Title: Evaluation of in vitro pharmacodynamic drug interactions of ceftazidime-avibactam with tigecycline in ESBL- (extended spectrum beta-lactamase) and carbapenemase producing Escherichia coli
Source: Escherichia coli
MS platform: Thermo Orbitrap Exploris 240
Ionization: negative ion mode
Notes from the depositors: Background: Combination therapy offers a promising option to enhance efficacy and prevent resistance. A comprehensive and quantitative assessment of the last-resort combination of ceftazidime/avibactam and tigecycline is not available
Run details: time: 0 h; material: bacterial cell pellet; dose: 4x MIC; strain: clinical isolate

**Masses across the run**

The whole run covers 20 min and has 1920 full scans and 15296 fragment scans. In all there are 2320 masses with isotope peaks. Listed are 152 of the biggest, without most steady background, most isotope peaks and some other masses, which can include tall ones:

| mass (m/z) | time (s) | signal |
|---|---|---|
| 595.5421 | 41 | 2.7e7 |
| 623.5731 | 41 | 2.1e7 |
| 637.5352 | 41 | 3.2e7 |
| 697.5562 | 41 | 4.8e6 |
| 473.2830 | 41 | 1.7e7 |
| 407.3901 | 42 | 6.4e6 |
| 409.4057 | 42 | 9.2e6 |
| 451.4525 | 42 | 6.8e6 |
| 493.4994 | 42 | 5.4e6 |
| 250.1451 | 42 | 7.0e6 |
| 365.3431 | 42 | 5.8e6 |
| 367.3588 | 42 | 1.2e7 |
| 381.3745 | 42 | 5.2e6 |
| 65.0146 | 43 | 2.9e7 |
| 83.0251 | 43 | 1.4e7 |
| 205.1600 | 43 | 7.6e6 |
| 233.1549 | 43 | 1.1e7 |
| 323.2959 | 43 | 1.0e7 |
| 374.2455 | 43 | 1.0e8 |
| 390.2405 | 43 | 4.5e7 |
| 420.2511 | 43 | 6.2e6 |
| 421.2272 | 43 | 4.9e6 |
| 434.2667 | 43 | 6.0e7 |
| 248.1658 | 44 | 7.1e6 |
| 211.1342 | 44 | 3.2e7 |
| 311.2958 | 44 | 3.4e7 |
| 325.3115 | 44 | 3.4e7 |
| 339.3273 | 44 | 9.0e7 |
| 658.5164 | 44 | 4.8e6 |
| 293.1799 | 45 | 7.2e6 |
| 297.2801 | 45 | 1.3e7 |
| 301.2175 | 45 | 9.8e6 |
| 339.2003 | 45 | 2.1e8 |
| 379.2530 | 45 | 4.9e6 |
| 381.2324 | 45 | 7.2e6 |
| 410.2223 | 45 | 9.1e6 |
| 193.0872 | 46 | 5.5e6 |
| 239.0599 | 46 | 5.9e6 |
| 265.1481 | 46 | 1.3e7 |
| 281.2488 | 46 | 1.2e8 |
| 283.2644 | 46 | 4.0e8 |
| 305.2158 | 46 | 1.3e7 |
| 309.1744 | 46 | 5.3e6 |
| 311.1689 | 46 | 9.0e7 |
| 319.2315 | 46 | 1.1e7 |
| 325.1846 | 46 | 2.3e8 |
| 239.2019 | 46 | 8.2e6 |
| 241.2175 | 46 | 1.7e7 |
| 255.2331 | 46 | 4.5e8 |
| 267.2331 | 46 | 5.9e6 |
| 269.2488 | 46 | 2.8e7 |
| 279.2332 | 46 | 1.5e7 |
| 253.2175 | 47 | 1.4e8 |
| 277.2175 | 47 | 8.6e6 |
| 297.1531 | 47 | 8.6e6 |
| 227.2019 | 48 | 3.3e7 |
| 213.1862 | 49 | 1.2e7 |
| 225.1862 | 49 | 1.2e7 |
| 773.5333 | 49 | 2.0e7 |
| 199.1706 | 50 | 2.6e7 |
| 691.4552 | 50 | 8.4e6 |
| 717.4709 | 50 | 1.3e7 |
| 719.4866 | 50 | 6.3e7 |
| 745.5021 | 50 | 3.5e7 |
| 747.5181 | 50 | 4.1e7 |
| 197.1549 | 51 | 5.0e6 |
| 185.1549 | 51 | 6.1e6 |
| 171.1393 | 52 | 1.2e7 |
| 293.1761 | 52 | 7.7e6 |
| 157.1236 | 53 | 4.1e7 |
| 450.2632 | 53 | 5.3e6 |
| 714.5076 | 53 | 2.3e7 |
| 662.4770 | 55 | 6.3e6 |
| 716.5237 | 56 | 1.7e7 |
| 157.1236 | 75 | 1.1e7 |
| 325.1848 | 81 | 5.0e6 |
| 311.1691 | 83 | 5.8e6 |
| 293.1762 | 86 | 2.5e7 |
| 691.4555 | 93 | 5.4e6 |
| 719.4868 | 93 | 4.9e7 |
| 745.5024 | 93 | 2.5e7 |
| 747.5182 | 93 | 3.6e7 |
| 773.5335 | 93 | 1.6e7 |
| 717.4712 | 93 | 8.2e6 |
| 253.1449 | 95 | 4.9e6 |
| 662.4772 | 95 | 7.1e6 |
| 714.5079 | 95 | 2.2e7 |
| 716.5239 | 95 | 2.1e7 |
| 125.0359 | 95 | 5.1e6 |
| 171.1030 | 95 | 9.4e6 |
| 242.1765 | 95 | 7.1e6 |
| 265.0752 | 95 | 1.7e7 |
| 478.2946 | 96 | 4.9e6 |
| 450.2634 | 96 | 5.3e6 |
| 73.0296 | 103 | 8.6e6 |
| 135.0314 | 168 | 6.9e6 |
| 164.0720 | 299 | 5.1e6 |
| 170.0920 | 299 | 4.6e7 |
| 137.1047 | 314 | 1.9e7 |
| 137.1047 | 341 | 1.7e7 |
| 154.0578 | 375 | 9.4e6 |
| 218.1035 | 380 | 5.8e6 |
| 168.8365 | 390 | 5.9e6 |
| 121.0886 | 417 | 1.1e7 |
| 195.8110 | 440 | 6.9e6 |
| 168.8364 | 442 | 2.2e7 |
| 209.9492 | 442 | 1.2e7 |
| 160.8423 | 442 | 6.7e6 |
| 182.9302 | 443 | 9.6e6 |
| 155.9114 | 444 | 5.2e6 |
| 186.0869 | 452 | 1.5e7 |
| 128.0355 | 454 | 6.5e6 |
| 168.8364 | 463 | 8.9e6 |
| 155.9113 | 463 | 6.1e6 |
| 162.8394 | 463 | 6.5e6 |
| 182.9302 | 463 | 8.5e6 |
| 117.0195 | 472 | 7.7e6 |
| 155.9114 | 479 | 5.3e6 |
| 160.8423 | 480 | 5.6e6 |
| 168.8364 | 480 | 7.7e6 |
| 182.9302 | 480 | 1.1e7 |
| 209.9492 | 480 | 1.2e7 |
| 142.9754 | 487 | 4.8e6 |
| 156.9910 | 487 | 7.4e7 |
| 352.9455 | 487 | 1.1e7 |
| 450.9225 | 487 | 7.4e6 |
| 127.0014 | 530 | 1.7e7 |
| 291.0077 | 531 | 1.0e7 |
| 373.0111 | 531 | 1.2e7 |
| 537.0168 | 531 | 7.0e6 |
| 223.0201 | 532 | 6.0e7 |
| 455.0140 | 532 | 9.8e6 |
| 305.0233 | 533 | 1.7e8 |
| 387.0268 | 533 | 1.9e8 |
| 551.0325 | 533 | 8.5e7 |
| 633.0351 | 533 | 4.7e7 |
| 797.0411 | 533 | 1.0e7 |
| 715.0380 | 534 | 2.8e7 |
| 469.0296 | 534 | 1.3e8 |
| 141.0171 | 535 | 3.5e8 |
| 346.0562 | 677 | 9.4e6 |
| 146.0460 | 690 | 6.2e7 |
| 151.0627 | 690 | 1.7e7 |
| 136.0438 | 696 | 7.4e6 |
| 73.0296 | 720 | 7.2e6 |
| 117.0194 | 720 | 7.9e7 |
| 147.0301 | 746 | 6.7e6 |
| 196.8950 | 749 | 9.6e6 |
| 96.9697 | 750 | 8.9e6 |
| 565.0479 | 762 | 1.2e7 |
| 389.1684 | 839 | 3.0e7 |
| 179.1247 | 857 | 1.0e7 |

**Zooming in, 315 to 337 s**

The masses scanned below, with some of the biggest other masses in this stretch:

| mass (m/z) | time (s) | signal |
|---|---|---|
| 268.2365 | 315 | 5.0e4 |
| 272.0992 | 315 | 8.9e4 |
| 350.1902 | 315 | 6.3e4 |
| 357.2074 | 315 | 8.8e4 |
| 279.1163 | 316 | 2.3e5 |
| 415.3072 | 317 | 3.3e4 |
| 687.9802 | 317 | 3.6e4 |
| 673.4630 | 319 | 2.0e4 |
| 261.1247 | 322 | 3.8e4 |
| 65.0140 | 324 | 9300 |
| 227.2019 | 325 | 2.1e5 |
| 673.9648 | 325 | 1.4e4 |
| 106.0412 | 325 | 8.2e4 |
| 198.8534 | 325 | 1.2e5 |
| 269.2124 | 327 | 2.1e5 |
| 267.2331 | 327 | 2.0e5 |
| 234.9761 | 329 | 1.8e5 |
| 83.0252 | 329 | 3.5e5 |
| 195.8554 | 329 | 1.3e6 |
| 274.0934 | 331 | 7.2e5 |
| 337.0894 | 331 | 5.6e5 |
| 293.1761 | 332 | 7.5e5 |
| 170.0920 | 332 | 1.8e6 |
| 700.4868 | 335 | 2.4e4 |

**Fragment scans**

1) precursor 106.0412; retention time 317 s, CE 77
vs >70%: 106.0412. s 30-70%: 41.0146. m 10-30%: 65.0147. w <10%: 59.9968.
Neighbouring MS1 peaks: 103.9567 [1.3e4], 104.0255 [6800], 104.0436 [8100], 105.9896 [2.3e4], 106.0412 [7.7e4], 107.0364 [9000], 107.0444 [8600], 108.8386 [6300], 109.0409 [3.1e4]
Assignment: Ion C5H4N3-, likely [M-H]- of C5H5N3; structure open. Estimated probability 0.94.
Peak formulas, by exact mass:
  65.0147 = C3HN2- loss of C2H3N
  106.0412 = C5H4N3- (precursor)

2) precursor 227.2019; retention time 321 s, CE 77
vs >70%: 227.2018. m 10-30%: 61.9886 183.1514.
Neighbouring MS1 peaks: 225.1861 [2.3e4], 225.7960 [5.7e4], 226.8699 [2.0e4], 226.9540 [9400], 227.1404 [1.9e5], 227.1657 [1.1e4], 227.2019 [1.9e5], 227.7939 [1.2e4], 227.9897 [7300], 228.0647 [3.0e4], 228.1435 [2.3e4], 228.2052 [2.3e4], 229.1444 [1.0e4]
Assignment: Ion formula C14H27O2-; adduct and structure open. This scan alone may not settle the call. The spectrum may be mixed.

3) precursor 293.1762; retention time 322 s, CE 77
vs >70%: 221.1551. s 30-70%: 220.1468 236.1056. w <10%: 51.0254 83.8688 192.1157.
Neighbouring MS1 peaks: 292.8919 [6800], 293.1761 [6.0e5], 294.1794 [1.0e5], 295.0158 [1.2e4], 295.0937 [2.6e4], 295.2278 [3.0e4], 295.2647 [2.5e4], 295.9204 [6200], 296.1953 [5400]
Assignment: Level 4: C17H25O4-.
Peak formulas, by exact mass:
  220.1468 = C14H20O2-•
  221.1551 = C14H21O2- loss of C3H4O2
  236.1056 = C13H16O4-•

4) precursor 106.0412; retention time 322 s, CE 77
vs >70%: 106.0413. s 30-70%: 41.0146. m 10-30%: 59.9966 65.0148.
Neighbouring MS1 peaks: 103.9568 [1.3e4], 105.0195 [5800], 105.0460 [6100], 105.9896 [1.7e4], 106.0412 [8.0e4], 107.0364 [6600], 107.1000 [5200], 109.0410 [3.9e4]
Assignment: Ion C5H4N3-, likely [M-H]- of C5H5N3; structure open. Estimated probability 0.94.
Peak formulas, by exact mass:
  65.0148 = C3HN2- loss of C2H3N
  106.0413 = C5H4N3- (precursor)

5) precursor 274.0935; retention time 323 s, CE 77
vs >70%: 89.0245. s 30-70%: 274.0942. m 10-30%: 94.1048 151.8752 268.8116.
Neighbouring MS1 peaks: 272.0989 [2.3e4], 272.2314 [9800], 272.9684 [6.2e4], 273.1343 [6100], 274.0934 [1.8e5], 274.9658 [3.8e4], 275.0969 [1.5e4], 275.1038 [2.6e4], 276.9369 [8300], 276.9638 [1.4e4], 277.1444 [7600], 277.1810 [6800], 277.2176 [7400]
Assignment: Ion C11H16NO7-, likely [M-H]- of C11H17NO7; structure open. Estimated probability 0.81.
Peak formulas, by exact mass:
  89.0245 = C3H5O3-
  274.0942 = C11H16NO7- (precursor)
Possible structures for C11H17NO7 [M-H]- (probability):
  CC(O)=NC1C2OCC(O2)C(O)C1OC(C)C(=O)O, p=48%
  CC(=O)NC1C2COC(O2)C(O)C1OC(C)C(=O)O, p=7%
  O=C(O)CCOC(=O)C1CC(OCCC(=O)O)CN1, p=4%
  other, p=41%

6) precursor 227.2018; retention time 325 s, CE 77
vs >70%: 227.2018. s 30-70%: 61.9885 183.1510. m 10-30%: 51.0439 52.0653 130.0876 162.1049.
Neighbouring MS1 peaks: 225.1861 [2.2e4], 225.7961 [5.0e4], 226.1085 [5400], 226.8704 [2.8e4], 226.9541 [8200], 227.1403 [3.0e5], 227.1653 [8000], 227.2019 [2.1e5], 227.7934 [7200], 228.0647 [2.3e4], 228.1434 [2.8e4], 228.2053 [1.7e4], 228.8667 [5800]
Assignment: Best ion formula, uncertain: C14H27O2-. The spectrum may be mixed.

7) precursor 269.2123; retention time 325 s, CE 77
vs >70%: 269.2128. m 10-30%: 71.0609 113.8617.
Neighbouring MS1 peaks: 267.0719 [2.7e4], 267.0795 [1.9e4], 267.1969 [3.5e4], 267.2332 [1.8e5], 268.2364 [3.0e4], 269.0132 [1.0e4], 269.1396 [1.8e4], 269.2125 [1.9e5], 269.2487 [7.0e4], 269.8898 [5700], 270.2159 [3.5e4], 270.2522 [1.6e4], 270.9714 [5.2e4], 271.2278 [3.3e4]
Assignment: Best ion formula, uncertain: C16H29O3-. This scan alone may not settle the call.

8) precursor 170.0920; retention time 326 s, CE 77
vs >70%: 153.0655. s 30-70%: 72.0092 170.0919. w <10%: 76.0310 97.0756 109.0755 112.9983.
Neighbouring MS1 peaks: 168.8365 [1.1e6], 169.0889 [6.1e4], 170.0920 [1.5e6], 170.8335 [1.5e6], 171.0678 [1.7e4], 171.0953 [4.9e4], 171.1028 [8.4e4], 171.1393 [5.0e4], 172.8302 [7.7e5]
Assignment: Precursor loses NH3 to 153.0655.

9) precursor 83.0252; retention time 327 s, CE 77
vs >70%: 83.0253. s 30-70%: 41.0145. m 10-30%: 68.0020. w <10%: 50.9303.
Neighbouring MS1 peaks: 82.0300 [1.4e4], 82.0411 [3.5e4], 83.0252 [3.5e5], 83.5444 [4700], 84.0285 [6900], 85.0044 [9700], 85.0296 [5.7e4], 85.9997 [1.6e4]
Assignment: Ion C3H3N2O-, likely [M-H]- of C3H4N2O; structure open. Estimated probability 0.82.
Peak formulas, by exact mass:
  68.0020 = C2N2O-•
  83.0253 = C3H3N2O- (precursor)
Possible structures for C3H4N2O [M-H]- (probability):
  1,3-Dihydroimidazol-2-one, O=c1[nH]cc[nH]1, p=28%
  Cyanoacetamide, N#CCC(N)=O, p=4%
  other, p=68%

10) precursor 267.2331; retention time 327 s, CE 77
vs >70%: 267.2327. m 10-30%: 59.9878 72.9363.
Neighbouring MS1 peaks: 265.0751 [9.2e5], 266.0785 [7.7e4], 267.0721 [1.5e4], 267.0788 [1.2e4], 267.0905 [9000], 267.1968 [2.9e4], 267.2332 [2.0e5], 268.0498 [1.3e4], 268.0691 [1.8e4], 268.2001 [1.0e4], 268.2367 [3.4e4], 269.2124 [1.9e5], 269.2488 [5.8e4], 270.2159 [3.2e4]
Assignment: Best ion formula, uncertain: C17H31O2-. This scan alone may not settle the call.

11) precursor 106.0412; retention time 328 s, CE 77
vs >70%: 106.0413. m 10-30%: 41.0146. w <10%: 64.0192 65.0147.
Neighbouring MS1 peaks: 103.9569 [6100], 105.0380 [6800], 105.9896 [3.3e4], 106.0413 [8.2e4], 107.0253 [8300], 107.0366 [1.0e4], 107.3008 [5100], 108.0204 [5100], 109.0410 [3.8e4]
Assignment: Ion formula C5H4N3-; adduct and structure open. Estimated probability 1.00.
Peak formulas, by exact mass:
  64.0192 = C4H2N- loss of CH2N2
  65.0147 = C3HN2- loss of C2H3N
  106.0413 = C5H4N3- (precursor)

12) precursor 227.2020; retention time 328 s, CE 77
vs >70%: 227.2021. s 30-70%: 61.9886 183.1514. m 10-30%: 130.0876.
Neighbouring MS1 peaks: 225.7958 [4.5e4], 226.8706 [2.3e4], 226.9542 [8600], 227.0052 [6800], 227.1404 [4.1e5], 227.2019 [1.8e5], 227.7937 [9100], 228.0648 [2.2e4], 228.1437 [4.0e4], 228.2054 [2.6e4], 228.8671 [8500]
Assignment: Ion formula C14H27O2-; adduct and structure open. The spectrum may be mixed.

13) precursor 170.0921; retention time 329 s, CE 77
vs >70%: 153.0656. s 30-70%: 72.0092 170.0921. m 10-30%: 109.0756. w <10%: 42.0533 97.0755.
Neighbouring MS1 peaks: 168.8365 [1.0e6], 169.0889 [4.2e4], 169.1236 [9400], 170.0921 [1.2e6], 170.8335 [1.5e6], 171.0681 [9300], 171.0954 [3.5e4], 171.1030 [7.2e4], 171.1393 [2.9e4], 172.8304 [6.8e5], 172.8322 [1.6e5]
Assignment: Precursor loses NH3 to 153.0656.

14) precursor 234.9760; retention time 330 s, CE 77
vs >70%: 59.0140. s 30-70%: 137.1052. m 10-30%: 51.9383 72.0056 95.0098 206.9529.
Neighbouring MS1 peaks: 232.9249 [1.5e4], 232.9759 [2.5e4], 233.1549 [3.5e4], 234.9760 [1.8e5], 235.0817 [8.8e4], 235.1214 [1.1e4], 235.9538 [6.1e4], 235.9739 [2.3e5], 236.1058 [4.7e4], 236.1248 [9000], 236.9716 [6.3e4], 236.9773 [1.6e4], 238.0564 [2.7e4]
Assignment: Reads as inorganic or metal-containing ion. This scan alone may not settle the call. Estimated probability 0.78.

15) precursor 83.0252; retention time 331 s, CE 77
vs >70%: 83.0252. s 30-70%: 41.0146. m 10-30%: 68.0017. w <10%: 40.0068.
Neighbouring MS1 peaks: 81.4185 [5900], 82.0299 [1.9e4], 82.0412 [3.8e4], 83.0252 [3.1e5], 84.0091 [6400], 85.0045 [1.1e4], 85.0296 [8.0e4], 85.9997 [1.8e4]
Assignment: Ion C3H3N2O-, likely [M-H]- of C3H4N2O; structure open. Estimated probability 0.99.
Peak formulas, by exact mass:
  68.0017 = C2N2O-•
  83.0252 = C3H3N2O- (precursor)
Possible structures for C3H4N2O [M-H]- (probability):
  N-cyanoacetamide, CC(=O)NC#N, p=43%
  other, p=57%

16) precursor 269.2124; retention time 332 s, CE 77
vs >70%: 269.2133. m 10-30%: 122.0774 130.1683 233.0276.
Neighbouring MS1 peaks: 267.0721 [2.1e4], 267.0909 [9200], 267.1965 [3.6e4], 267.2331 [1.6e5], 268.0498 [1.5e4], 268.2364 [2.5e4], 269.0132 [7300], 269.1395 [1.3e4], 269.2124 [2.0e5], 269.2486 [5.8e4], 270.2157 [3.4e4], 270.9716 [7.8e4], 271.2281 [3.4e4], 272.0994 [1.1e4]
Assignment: Best ion formula, uncertain: C16H29O3-.

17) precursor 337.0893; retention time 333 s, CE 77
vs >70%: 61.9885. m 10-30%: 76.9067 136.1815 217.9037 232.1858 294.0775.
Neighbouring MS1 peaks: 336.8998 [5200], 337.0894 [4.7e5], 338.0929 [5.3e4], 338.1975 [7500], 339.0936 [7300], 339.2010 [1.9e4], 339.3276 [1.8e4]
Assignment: Appears at about the same time as scan 5, and together they fit one molecule, C11H17NO7, as [M-H]- there and [M+NO3]- here. From this scan alone: Formula candidates: C11H17N2O10- 0.16.

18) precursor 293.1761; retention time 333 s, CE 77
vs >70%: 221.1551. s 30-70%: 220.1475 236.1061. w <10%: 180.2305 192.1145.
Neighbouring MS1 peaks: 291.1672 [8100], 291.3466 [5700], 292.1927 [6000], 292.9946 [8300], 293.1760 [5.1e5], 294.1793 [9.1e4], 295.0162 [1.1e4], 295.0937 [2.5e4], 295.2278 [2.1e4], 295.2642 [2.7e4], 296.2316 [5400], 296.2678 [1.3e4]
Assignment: Ion formula C17H25O4-; adduct and structure open. Estimated probability 1.00.
Peak formulas, by exact mass:
  220.1475 = C14H20O2-•
  221.1551 = C14H21O2- loss of C3H4O2
  236.1061 = C13H16O4-•

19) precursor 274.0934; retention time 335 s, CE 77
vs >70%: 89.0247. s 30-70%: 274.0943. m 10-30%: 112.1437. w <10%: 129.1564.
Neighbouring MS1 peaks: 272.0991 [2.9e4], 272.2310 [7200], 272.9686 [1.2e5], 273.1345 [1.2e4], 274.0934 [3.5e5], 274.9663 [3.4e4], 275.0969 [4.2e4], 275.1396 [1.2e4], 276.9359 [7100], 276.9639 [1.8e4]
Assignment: Ion C11H16NO7-, likely [M-H]- of C11H17NO7; structure open. Estimated probability 0.76.
Peak formulas, by exact mass:
  89.0247 = C3H5O3-
  274.0943 = C11H16NO7- (precursor)
Possible structures for C11H17NO7 [M-H]- (probability):
  CC(O)=NC1C2OCC(O2)C(O)C1OC(C)C(=O)O, p=22%
  other, p=78%

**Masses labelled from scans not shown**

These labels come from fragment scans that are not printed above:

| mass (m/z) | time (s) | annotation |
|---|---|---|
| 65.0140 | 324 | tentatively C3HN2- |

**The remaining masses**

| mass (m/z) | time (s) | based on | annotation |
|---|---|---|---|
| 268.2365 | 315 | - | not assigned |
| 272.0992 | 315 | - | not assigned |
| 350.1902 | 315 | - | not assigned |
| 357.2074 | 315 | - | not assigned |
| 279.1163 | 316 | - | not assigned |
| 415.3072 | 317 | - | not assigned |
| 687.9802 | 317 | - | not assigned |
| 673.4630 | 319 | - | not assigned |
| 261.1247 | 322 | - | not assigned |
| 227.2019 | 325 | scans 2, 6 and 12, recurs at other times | probably C14H27O2- (the spectrum may be mixed) (perhaps background, or a peak's tail) |
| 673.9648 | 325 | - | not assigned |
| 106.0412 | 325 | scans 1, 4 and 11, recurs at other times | probably C5H5N3 [M-H]- (perhaps background, or a peak's tail) |
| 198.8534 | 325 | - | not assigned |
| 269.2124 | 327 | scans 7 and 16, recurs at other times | tentatively C16H29O3- (perhaps background, or a peak's tail) |
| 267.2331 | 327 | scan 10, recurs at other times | tentatively C17H31O2- (perhaps background, or a peak's tail) |
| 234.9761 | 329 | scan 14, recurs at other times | probably an inorganic or metal-containing ion (perhaps background, or a peak's tail) |
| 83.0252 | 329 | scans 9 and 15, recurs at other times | probably C3H4N2O [M-H]- (perhaps background, or a peak's tail) |
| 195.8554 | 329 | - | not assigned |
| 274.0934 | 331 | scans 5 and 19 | probably C11H17NO7 [M-H]- |
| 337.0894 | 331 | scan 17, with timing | probably [M+NO3]- of the molecule that gives 274.0934 (C11H17NO7) |
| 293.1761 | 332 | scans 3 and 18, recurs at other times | C17H25O4- (perhaps background, or a peak's tail) |
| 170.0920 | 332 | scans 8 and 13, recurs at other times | not assigned (perhaps background, or a peak's tail) |
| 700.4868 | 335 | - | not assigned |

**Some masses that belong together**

- At 331 s, 2 masses probably come from one molecule, C11H17NO7: 274.0934 [M-H]- and 337.0894 [M+NO3]-.